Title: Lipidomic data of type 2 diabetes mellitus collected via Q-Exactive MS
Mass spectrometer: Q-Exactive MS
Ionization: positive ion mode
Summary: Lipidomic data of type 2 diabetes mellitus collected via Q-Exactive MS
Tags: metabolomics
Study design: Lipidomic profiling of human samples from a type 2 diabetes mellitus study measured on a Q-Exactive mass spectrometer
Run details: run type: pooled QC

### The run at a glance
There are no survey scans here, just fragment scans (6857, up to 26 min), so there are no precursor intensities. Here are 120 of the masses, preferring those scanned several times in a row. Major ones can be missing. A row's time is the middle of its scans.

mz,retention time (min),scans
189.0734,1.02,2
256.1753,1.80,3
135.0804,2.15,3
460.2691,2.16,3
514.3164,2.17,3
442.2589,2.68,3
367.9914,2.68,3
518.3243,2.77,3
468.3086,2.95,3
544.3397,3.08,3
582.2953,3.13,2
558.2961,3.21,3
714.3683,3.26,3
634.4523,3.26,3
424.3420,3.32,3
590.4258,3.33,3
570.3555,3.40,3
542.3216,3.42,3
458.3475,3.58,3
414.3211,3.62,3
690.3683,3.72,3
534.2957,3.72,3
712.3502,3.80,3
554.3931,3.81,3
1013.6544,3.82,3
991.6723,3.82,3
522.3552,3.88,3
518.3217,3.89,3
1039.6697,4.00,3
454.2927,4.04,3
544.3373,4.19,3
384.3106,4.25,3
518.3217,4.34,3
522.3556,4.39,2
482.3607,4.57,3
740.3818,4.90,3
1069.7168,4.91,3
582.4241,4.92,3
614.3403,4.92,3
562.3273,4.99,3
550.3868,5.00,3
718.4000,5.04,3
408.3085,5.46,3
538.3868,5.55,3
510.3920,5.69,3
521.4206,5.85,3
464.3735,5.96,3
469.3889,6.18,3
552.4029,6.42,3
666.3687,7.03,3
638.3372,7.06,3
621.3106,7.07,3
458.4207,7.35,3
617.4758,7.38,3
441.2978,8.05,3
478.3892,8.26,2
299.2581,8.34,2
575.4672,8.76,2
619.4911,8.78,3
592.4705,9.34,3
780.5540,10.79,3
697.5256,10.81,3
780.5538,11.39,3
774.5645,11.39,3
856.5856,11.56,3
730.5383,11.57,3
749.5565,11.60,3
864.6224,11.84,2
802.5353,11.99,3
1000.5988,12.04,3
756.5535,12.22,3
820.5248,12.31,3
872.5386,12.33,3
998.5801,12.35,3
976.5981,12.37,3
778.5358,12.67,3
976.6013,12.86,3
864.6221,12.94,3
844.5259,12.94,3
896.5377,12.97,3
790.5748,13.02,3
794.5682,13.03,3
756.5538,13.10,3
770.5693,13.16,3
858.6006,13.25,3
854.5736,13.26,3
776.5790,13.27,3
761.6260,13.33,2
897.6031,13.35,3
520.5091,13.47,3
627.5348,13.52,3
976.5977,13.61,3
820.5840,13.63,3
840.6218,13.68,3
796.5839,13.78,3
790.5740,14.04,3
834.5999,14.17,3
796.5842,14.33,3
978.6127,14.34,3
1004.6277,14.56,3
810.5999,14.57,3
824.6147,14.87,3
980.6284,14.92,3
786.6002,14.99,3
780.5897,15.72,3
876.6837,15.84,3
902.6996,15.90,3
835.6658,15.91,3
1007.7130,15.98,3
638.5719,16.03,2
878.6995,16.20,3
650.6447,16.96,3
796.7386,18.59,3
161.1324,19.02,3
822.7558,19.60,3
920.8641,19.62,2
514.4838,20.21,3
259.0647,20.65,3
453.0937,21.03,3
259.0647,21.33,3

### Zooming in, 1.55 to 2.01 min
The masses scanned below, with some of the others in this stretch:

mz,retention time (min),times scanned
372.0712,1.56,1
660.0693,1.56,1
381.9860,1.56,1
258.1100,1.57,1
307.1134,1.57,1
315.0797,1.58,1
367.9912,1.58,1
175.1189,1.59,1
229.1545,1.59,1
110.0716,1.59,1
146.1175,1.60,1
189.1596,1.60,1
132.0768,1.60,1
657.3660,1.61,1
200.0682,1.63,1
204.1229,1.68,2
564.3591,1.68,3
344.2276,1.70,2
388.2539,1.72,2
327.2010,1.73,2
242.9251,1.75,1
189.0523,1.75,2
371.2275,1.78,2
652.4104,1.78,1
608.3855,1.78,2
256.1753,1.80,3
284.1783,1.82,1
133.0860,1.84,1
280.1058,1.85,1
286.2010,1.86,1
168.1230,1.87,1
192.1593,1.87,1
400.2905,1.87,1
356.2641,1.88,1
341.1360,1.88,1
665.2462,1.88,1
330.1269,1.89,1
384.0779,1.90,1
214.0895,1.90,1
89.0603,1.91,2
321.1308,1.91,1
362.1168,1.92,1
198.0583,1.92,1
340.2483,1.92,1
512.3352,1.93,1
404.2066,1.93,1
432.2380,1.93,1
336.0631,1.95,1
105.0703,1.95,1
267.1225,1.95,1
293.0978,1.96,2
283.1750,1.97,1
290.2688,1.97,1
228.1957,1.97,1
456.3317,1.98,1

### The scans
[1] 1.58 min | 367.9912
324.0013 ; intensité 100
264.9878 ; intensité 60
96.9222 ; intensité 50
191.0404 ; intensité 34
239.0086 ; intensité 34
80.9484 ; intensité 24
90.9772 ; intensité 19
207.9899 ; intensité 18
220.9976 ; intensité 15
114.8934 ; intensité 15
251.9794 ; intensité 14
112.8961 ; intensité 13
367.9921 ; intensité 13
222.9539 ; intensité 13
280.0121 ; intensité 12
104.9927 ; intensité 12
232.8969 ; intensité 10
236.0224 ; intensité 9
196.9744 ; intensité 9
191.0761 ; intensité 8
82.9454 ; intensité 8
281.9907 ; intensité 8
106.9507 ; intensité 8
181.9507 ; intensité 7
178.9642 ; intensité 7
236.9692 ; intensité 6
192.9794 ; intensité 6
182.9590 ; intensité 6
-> Likely iron adduct ion: FeC9H14NO11+. A better scan would help confirm this.

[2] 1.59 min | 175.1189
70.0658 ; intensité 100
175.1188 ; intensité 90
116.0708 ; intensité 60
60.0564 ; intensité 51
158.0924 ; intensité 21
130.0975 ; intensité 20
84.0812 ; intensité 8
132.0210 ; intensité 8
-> Putatively Arginine (C6H14N4O2, [M+H]+): N=C(N)NCCCC(N)C(=O)O. Class: Organic acids and derivatives / Carboxylic acids and derivatives.
Peaks: 175.1188: C6H15N4O2+ (precursor) | 158.0924: C6H12N3O2+ (loss of NH3) | 130.0975: C5H12N3O+ (loss of CH3NO) | 116.0708: C5H10NO2+ (loss of CH5N3) | 70.0658: C4H8N+ (loss of C2H7N3O2)

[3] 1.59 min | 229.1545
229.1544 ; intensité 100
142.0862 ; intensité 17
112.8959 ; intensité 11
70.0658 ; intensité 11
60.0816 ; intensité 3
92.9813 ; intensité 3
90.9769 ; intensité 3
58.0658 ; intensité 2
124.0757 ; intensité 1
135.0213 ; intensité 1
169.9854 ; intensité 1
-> [M]+ of C11H21N2O3; best candidate, uncertain: Tmap, CC(C(=O)N1CCCC1C(=O)[O-])[N+](C)(C)C. Class: Carboxylic acids and derivatives.
Peaks: 229.1544: C11H21N2O3+ (precursor) | 142.0862: C7H12NO2+ (loss of C4H9NO) | 124.0757: C7H10NO+ (loss of C4H11NO2) | 70.0658: C4H8N+ (loss of C7H13NO3) | 60.0816: C3H10N+ (loss of C8H11NO3) | 58.0658: C3H8N+ (loss of C8H13NO3)
Structure candidates for C11H20N2O3 [M]+, most likely first: Tmap, CC(C(=O)N1CCCC1C(=O)[O-])[N+](C)(C)C: 0.66 | none of these: 0.34

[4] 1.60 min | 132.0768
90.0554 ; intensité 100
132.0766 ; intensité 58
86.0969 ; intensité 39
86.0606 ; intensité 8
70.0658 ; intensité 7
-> [M+H]+ of C4H9N3O2, probably Creatine, CN(CC(=O)O)C(=N)N. Class: Carboxylic acids and derivatives.
Peaks: 132.0766: C4H10N3O2+ (precursor) | 90.0554: C3H8NO2+ (loss of CH2N2)
Structure candidates for C4H9N3O2 [M+H]+, most likely first: Creatine, CN(CC(=O)O)C(=N)N: 0.89 | none of these: 0.11

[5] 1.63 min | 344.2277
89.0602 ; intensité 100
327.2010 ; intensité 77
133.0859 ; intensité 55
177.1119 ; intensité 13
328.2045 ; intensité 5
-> C14H30O8, seen as [M+NH4]+; assigned to heptaethylene glycol, OCCOCCOCCOCCOCCOCCOCCO. Class: Organooxygen compounds.
Peaks: 177.1119: C8H17O4+ | 133.0859: C6H13O3+ | 89.0602: C4H9O2+
Structure candidates for C14H30O8 [M+NH4]+, most likely first: heptaethylene glycol, OCCOCCOCCOCCOCCOCCOCCO: 0.96 | none of these: 0.04

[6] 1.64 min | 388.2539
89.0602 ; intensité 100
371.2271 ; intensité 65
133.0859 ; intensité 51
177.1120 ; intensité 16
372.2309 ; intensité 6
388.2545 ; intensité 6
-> C16H34O9, seen as [M+NH4]+; assigned to Octaethylene glycol, OCCOCCOCCOCCOCCOCCOCCOCCO. Class: Organooxygen compounds.
Peaks: 388.2545: C16H38NO9+ (precursor) | 177.1120: C8H17O4+ | 133.0859: C6H13O3+ | 89.0602: C4H9O2+
Structure candidates for C16H34O9 [M+NH4]+, most likely first: Octaethylene glycol, OCCOCCOCCOCCOCCOCCOCCOCCO: 0.92 | none of these: 0.08

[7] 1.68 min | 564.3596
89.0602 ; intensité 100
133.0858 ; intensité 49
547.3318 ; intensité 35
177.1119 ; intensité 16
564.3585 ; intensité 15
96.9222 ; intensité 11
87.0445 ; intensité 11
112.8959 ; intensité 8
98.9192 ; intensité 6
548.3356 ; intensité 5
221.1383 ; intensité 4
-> C24H50O13, seen as [M+NH4]+; assigned to dodecaethylene glycol, OCCOCCOCCOCCOCCOCCOCCOCCOCCOCCOCCOCCO. Class: Organooxygen compounds.
Peaks: 564.3585: C24H54NO13+ (precursor) | 221.1383: C10H21O5+ | 177.1119: C8H17O4+ | 133.0858: C6H13O3+ | 89.0602: C4H9O2+ | 87.0445: C4H7O2+
Structure candidates for C24H50O13 [M+NH4]+, most likely first: dodecaethylene glycol, OCCOCCOCCOCCOCCOCCOCCOCCOCCOCCOCCOCCO: 0.94 | none of these: 0.06

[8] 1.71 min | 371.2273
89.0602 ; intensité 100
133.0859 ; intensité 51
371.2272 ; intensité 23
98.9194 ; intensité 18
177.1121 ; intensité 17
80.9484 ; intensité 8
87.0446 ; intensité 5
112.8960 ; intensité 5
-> Elutes with scan 6, and together they fit one molecule, C16H34O9, as [M+NH4]+ there and [M+H]+ here. [M+H]+ of C16H34O9, probably Octaethylene glycol, OCCOCCOCCOCCOCCOCCOCCOCCO. Class: Organooxygen compounds.
Peaks: 371.2272: C16H35O9+ (precursor) | 177.1121: C8H17O4+ (loss of C8H18O5) | 133.0859: C6H13O3+ | 89.0602: C4H9O2+ | 87.0446: C4H7O2+
Structure candidates for C16H34O9 [M+H]+, most likely first: Octaethylene glycol, OCCOCCOCCOCCOCCOCCOCCOCCO: 0.89 | none of these: 0.11

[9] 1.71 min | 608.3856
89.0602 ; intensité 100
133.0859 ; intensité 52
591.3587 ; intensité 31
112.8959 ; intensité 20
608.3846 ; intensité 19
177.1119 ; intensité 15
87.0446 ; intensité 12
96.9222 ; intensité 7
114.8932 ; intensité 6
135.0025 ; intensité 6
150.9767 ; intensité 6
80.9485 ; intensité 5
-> [M+NH4]+ of C26H54O14: HO-PEG13-OH, OCCOCCOCCOCCOCCOCCOCCOCCOCCOCCOCCOCCOCCO, or an isomer much like it. Class: Organooxygen compounds.
Peaks: 608.3846: C26H58NO14+ (precursor) | 591.3587: C26H55O14+ (loss of NH3) | 177.1119: C8H17O4+ | 133.0859: C6H13O3+ | 89.0602: C4H9O2+ | 87.0446: C4H7O2+
Structure candidates for C26H54O14 [M+NH4]+, most likely first: HO-PEG13-OH, OCCOCCOCCOCCOCCOCCOCCOCCOCCOCCOCCOCCOCCO: 0.46 | none of these: 0.54

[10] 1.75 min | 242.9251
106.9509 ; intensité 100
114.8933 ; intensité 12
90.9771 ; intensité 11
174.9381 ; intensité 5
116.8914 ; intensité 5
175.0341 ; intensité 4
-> Likely inorganic or metal-containing ion.

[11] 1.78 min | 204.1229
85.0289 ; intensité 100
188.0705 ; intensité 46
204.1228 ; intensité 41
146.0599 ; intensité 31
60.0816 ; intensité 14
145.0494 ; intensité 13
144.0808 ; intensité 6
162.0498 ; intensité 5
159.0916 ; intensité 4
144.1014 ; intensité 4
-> Composition C9H18NO4+; not identified further.
Peaks: 204.1228: C9H18NO4+ (precursor) | 145.0494: C6H9O4+ (loss of C3H9N) | 144.1014: C7H14NO2+ (loss of C2H4O2) | 85.0289: C4H5O2+ (loss of C5H13NO2) | 60.0816: C3H10N+ (loss of C6H8O4)

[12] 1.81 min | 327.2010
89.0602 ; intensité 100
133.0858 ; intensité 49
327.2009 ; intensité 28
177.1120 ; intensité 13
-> Elutes with scan 5, and together they fit one molecule, C14H30O8, as [M+NH4]+ there and [M+H]+ here. C14H30O8, seen as [M+H]+; assigned to heptaethylene glycol, OCCOCCOCCOCCOCCOCCOCCO. Class: Organooxygen compounds.
Peaks: 327.2009: C14H31O8+ (precursor) | 177.1120: C8H17O4+ (loss of C6H14O4) | 133.0858: C6H13O3+ (loss of C8H18O5) | 89.0602: C4H9O2+
Structure candidates for C14H30O8 [M+H]+, most likely first: heptaethylene glycol, OCCOCCOCCOCCOCCOCCOCCO: 0.98 | none of these: 0.02

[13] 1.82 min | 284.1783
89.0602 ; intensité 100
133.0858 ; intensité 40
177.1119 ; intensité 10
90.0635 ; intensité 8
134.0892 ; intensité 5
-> Ion formula probably C12H27O7+. What was isolated is the M+1 isotope of that ion.

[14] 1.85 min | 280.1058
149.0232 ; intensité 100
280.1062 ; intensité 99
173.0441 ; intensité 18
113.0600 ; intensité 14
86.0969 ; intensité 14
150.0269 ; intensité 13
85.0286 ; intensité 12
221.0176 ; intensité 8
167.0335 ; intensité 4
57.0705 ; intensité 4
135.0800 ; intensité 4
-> Small ions: 113.0600 C6H9O2+, 86.0969 C5H12N+, 85.0286 C4H5O2+.

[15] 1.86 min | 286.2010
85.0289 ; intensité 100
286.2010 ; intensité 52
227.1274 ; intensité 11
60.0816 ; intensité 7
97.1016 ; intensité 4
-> Composition C15H28NO4+; not identified further. Class: Fatty Acyls.
Peaks: 286.2010: C15H28NO4+ (precursor) | 97.1016: C7H13+ (loss of C8H15NO4) | 85.0289: C4H5O2+ | 60.0816: C3H10N+

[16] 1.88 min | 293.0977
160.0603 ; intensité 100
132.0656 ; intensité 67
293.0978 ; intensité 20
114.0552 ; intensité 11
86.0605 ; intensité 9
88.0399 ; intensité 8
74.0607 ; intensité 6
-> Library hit: EDTA; C10H16N2O8; [M+H]+; O=C(O)CN(CCN(CC(=O)O)CC(=O)O)CC(=O)O. Class: Organic acids and derivatives / Carboxylic acids and derivatives.
Peaks: 293.0978: C10H17N2O8+ (precursor) | 160.0603: C6H10NO4+ (loss of C4H7NO4) | 132.0656: C5H10NO3+ (loss of C5H7NO5) | 114.0552: C5H8NO2+ (loss of C5H9NO6) | 88.0399: C3H6NO2+ | 86.0605: C4H8NO+ | 74.0607: C3H8NO+

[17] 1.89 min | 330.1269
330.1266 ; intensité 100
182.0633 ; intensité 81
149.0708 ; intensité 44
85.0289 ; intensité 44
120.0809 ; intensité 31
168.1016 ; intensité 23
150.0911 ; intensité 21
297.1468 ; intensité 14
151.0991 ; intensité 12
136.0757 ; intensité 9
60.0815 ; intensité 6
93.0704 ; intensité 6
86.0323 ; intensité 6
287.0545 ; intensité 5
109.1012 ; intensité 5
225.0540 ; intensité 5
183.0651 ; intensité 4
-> C17H19N3O2S, seen as [M+H]+; assigned to Ufiprazole, COc1ccc2nc(SCc3ncc(C)c(OC)c3C)[nH]c2c1. Class: Benzimidazoles.
Peaks: 330.1266: C17H20N3O2S+ (precursor) | 182.0633: C9H12NOS+ (loss of C8H8N2O) | 168.1016: C9H14NO2+ (loss of C8H6N2S) | 151.0991: C9H13NO+• | 150.0911: C9H12NO+ (loss of C8H8N2OS) | 149.0708: C8H9N2O+ (loss of C9H11NOS) | 136.0757: C8H10NO+ (loss of C9H10N2OS) | 120.0809: C8H10N+ | 109.1012: C8H13+ | 93.0704: C7H9+ | 85.0289: C4H5O2+ | 60.0815: C3H10N+
Structure candidates for C17H19N3O2S [M+H]+, most likely first: Ufiprazole, COc1ccc2nc(SCc3ncc(C)c(OC)c3C)[nH]c2c1: 0.98 | none of these: 0.02

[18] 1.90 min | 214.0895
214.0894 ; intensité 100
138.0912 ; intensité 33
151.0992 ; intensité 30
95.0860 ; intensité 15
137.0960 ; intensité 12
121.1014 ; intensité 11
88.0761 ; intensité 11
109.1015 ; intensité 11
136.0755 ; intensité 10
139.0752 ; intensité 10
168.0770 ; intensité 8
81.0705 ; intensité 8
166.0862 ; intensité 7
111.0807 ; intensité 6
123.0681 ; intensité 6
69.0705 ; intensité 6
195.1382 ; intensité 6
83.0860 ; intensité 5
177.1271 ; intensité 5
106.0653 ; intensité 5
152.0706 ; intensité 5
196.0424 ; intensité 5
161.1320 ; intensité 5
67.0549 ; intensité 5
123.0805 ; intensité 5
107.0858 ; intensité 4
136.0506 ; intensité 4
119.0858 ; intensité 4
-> Ion formula probably C10H16NO2S+.
Peaks: 214.0894: C10H16NO2S+ (precursor) | 166.0862: C9H12NO2+ (loss of CH4S) | 152.0706: C8H10NO2+ (loss of C2H6S) | 151.0992: C9H13NO+• | 139.0752: C8H11O2+ (loss of C2H5NS) | 138.0912: C8H12NO+ (loss of C2H4OS) | 137.0960: C9H13O+ (loss of CH3NOS) | 136.0755: C8H10NO+ (loss of C2H6OS) | 123.0805: C8H11O+ (loss of C2H5NOS) | 123.0681: C7H9NO+• | 121.1014: C9H13+ (loss of CH3NO2S) | 119.0858: C9H11+ (loss of CH5NO2S) | 111.0807: C7H11O+ (loss of C3H5NOS) | 109.1015: C8H13+ (loss of C2H3NO2S) | 107.0858: C8H11+ (loss of C2H5NO2S) | 106.0653: C7H8N+ (loss of C3H8O2S) | 95.0860: C7H11+ (loss of C3H5NO2S) | 88.0761: C4H10NO+ (loss of C6H6OS) | 83.0860: C6H11+ (loss of C4H5NO2S) | 81.0705: C6H9+ (loss of C4H7NO2S) | 69.0705: C5H9+ (loss of C5H7NO2S) | 67.0549: C5H7+ (loss of C5H9NO2S)
Structure candidates for C10H15NO2S [M+H]+, most likely first: CC1(C)C2CCC13CS(=O)(=O)N=C3C2: 0.12 | none of these: 0.88

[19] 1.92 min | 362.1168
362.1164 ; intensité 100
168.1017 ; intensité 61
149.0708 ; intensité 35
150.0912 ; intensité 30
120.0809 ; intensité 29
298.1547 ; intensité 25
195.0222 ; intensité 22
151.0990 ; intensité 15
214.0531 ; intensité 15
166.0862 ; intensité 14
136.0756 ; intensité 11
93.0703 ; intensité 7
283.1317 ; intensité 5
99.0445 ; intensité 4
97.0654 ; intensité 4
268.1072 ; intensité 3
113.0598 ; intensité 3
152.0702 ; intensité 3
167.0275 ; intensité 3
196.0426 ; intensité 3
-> C17H19N3O4S, seen as [M+H]+; assigned to Omeprazole sulfone, COc1ccc2nc(S(=O)(=O)Cc3ncc(C)c(OC)c3C)[nH]c2c1. Class: Benzimidazoles.
Peaks: 362.1164: C17H20N3O4S+ (precursor) | 196.0426: C9H10NO2S+ (loss of C8H10N2O2) | 195.0222: C8H7N2O2S+ (loss of C9H13NO2) | 168.1017: C9H14NO2+ (loss of C8H6N2O2S) | 167.0275: C7H7N2OS+ (loss of C10H13NO3) | 166.0862: C9H12NO2+ (loss of C8H8N2O2S) | 152.0702: C8H10NO2+ | 151.0990: C9H13NO+• | 150.0912: C9H12NO+ | 149.0708: C8H9N2O+ | 136.0756: C8H10NO+ | 120.0809: C8H10N+ | 113.0598: C6H9O2+ | 99.0445: C5H7O2+ | 97.0654: C6H9O+ | 93.0703: C7H9+
Structure candidates for C17H19N3O4S [M+H]+, most likely first: Omeprazole sulfone, COc1ccc2nc(S(=O)(=O)Cc3ncc(C)c(OC)c3C)[nH]c2c1: 0.93 | none of these: 0.07

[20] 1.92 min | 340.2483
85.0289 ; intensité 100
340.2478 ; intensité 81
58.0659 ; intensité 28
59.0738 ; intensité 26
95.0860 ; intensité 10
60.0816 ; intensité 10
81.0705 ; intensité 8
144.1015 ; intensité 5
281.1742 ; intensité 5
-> Lipid: CAR 12:2 (C19H33NO4, [M+H]+).
Peaks: 340.2478: C19H34NO4+ (precursor) | 144.1015: C7H14NO2+ (loss of C12H20O2) | 95.0860: C7H11+ | 85.0289: C4H5O2+ | 81.0705: C6H9+ | 60.0816: C3H10N+ | 58.0659: C3H8N+

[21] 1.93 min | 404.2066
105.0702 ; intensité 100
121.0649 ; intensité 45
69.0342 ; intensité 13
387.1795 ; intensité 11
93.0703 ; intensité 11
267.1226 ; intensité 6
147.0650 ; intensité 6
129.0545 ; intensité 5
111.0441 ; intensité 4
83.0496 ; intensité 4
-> Ion C22H30NO6+, likely [M+NH4]+ of C22H26O6; structure open.
Peaks: 267.1226: C14H19O5+ (loss of C8H11NO) | 147.0650: C6H11O4+ | 129.0545: C6H9O3+ | 121.0649: C8H9O+ | 111.0441: C6H7O2+ | 105.0702: C8H9+ | 93.0703: C7H9+ | 83.0496: C5H7O+ | 69.0342: C4H5O+
Structure candidates for C22H26O6 [M+NH4]+, most likely first: Cc1ccc(C2OC3COC(c4ccc(C)cc4)OC3C(C(O)CO)O2)cc1: 0.47 | Cc1ccc(C2OCC(C(O)C(O)C3COC(c4ccc(C)cc4)O3)O2)cc1: 0.09 | Cc1ccccc1C1OC2COC(c3ccccc3C)OC2C(C(O)CO)O1: 0.04 | Cc1ccc(C2OCC(C3OC(c4ccc(C)cc4)OC3C(O)CO)O2)cc1: 0.03 | none of these: 0.37

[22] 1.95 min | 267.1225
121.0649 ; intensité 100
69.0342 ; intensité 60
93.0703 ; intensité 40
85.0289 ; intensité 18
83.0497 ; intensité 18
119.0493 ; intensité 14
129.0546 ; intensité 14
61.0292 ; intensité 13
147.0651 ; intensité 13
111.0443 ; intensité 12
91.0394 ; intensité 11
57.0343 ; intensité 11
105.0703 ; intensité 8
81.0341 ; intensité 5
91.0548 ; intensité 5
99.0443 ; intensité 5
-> Composition C14H19O5+; not identified further.
Peaks: 147.0651: C6H11O4+ (loss of C8H8O) | 129.0546: C6H9O3+ (loss of C8H10O2) | 121.0649: C8H9O+ (loss of C6H10O4) | 119.0493: C8H7O+ (loss of C6H12O4) | 111.0443: C6H7O2+ (loss of C8H12O3) | 105.0703: C8H9+ (loss of C6H10O5) | 99.0443: C5H7O2+ (loss of C9H12O3) | 93.0703: C7H9+ (loss of C7H10O5) | 91.0548: C7H7+ (loss of C7H12O5) | 91.0394: C3H7O3+ (loss of C11H12O2) | 85.0289: C4H5O2+ (loss of C10H14O3) | 83.0497: C5H7O+ (loss of C9H12O4) | 81.0341: C5H5O+ (loss of C9H14O4) | 69.0342: C4H5O+ (loss of C10H14O4) | 61.0292: C2H5O2+ | 57.0343: C3H5O+
Structure candidates for C14H20O6 [M+H-H2O]+, most likely first: Cc1ccc(C2OC(CO)C(O)C(C(O)CO)O2)cc1: 0.06 | Cc1ccc(C2OCC(O)C(C(O)C(O)CO)O2)cc1: 0.06 | none of these: 0.88

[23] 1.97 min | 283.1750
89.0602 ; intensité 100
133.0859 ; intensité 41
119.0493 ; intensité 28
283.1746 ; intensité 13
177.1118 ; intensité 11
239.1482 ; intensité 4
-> Neutral formula C12H26O7 ([M+H]+); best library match Hexaethylene glycol, SMILES OCCOCCOCCOCCOCCOCCO. Belongs to Organic oxygen compounds > Organooxygen compounds.
Peaks: 283.1746: C12H27O7+ (precursor) | 177.1118: C8H17O4+ (loss of C4H10O3) | 133.0859: C6H13O3+ (loss of C6H14O4) | 89.0602: C4H9O2+ (loss of C8H18O5)

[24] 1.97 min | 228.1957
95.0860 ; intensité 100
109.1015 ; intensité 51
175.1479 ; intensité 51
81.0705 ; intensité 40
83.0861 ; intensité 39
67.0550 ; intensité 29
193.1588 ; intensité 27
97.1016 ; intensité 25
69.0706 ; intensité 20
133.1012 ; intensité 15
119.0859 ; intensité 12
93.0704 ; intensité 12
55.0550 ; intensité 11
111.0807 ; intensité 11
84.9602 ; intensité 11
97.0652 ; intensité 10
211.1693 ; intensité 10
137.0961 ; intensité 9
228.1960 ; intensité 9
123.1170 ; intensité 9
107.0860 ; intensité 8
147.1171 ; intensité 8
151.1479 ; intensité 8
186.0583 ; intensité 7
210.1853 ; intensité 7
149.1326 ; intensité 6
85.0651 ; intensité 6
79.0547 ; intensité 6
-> Composition C13H26NO2+; not identified further. Class: Fatty Acyls.
Peaks: 228.1960: C13H26NO2+ (precursor) | 211.1693: C13H23O2+ (loss of NH3) | 210.1853: C13H24NO+ (loss of H2O) | 193.1588: C13H21O+ (loss of H2O + NH3) | 175.1479: C13H19+ (loss of 2 H2O + NH3) | 151.1479: C11H19+ (loss of C2H7NO2) | 149.1326: C11H17+ | 147.1171: C11H15+ | 133.1012: C10H13+ | 123.1170: C9H15+ (loss of C4H11NO2) | 119.0859: C9H11+ | 111.0807: C7H11O+ (loss of C6H15NO) | 109.1015: C8H13+ (loss of C5H13NO2) | 107.0860: C8H11+ | 97.1016: C7H13+ (loss of C6H13NO2) | 97.0652: C6H9O+ (loss of C7H17NO) | 95.0860: C7H11+ (loss of C6H15NO2) | 93.0704: C7H9+ | 85.0651: C5H9O+ (loss of C8H17NO) | 83.0861: C6H11+ (loss of C7H15NO2) | 81.0705: C6H9+ (loss of C7H17NO2) | 79.0547: C6H7+ | 69.0706: C5H9+ (loss of C8H17NO2) | 67.0550: C5H7+ (loss of C8H19NO2) | 55.0550: C4H7+ (loss of C9H19NO2)

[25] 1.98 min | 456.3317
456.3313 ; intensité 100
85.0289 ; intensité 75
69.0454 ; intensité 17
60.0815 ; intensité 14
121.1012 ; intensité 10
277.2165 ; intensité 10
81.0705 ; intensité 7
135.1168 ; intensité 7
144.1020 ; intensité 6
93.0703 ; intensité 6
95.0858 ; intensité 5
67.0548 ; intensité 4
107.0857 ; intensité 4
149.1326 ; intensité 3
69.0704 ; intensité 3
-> Fragments are those of a acylcarnitine. Mass fits CAR 18:2;O2, C25H45NO6, as [M+H]+. The places of the oxygens and of any double bond are not determined.
Peaks: 456.3313: C25H46NO6+ (precursor) | 277.2165: C18H29O2+ (loss of C7H17NO4) | 149.1326: C11H17+ | 144.1020: C7H14NO2+ | 135.1168: C10H15+ | 121.1012: C9H13+ | 107.0857: C8H11+ | 95.0858: C7H11+ | 93.0703: C7H9+ | 85.0289: C4H5O2+ | 81.0705: C6H9+ | 69.0704: C5H9+ | 67.0548: C5H7+ | 60.0815: C3H10N+

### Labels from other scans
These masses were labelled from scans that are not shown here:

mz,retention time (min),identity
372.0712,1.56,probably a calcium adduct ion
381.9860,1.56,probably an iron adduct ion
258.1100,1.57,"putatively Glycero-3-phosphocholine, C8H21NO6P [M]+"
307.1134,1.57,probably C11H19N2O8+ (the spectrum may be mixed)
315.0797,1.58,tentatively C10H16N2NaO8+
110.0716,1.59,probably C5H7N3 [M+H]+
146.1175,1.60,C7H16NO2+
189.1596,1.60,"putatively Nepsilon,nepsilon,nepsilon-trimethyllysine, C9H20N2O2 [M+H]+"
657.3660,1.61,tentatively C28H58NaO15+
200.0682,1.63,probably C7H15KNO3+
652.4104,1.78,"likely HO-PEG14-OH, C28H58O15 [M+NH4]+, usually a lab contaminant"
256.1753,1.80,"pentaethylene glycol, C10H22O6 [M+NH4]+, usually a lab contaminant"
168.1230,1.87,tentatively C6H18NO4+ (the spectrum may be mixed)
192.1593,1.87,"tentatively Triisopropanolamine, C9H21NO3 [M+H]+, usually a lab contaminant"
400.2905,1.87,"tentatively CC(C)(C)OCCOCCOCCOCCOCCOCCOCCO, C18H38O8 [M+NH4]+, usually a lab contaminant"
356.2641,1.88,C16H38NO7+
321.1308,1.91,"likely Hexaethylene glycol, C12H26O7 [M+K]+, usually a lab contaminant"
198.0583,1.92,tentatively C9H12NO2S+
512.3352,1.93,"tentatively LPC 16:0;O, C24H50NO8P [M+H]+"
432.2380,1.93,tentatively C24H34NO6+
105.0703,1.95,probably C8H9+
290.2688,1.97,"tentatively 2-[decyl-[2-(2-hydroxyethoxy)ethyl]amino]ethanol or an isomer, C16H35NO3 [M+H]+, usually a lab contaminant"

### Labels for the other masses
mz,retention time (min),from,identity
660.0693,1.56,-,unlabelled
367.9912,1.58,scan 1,probably an iron adduct ion
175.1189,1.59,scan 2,"putatively Arginine, C6H14N4O2 [M+H]+"
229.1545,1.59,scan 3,"tentatively Tmap, C11H21N2O3 [M]+"
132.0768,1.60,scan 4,"likely Creatine, C4H9N3O2 [M+H]+"
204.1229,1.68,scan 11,C9H18NO4+
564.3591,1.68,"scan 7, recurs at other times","dodecaethylene glycol, C24H50O13 [M+NH4]+, usually a lab contaminant (perhaps background, or a peak's tail)"
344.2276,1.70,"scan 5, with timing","probably [M+NH4]+ of the molecule that gives 327.2010 (heptaethylene glycol), usually a lab contaminant"
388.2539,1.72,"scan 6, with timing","probably [M+NH4]+ of the molecule that gives 371.2275 (likely Octaethylene glycol), usually a lab contaminant"
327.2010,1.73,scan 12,"heptaethylene glycol, C14H30O8 [M+H]+, usually a lab contaminant"
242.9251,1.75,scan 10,probably an inorganic or metal-containing ion
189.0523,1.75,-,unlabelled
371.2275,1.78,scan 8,"likely Octaethylene glycol, C16H34O9 [M+H]+, usually a lab contaminant"
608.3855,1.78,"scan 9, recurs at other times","HO-PEG13-OH or an isomer, C26H54O14 [M+NH4]+, usually a lab contaminant (perhaps background, or a peak's tail)"
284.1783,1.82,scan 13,perhaps an isotope peak of C12H27O7+
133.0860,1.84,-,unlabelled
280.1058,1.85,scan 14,unlabelled
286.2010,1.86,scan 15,C15H28NO4+
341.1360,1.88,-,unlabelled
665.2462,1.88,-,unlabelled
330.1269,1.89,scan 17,"Ufiprazole, C17H19N3O2S [M+H]+"
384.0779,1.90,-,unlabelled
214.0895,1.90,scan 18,tentatively C10H16NO2S+
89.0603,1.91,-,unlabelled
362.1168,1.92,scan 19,"Omeprazole sulfone, C17H19N3O4S [M+H]+"
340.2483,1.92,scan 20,"CAR 12:2, C19H33NO4 [M+H]+"
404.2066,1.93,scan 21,probably C22H26O6 [M+NH4]+
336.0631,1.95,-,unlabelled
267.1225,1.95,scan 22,C14H19O5+
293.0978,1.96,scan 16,"putatively EDTA, C10H16N2O8 [M+H]+, usually a lab contaminant"
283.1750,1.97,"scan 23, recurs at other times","putatively Hexaethylene glycol, C12H26O7 [M+H]+, usually a lab contaminant (perhaps background, or a peak's tail)"
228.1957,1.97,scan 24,C13H26NO2+
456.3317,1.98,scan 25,"CAR 18:2;O2, C25H45NO6 [M+H]+"

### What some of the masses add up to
- At 1.73 min, 2 masses probably come from one molecule, heptaethylene glycol (C14H30O8), usually a lab contaminant: 327.2010 [M+H]+ and 344.2276 [M+NH4]+.
- At 1.78 min, 2 masses probably come from one molecule, likely Octaethylene glycol (C16H34O9), usually a lab contaminant: 371.2275 [M+H]+ and 388.2539 [M+NH4]+.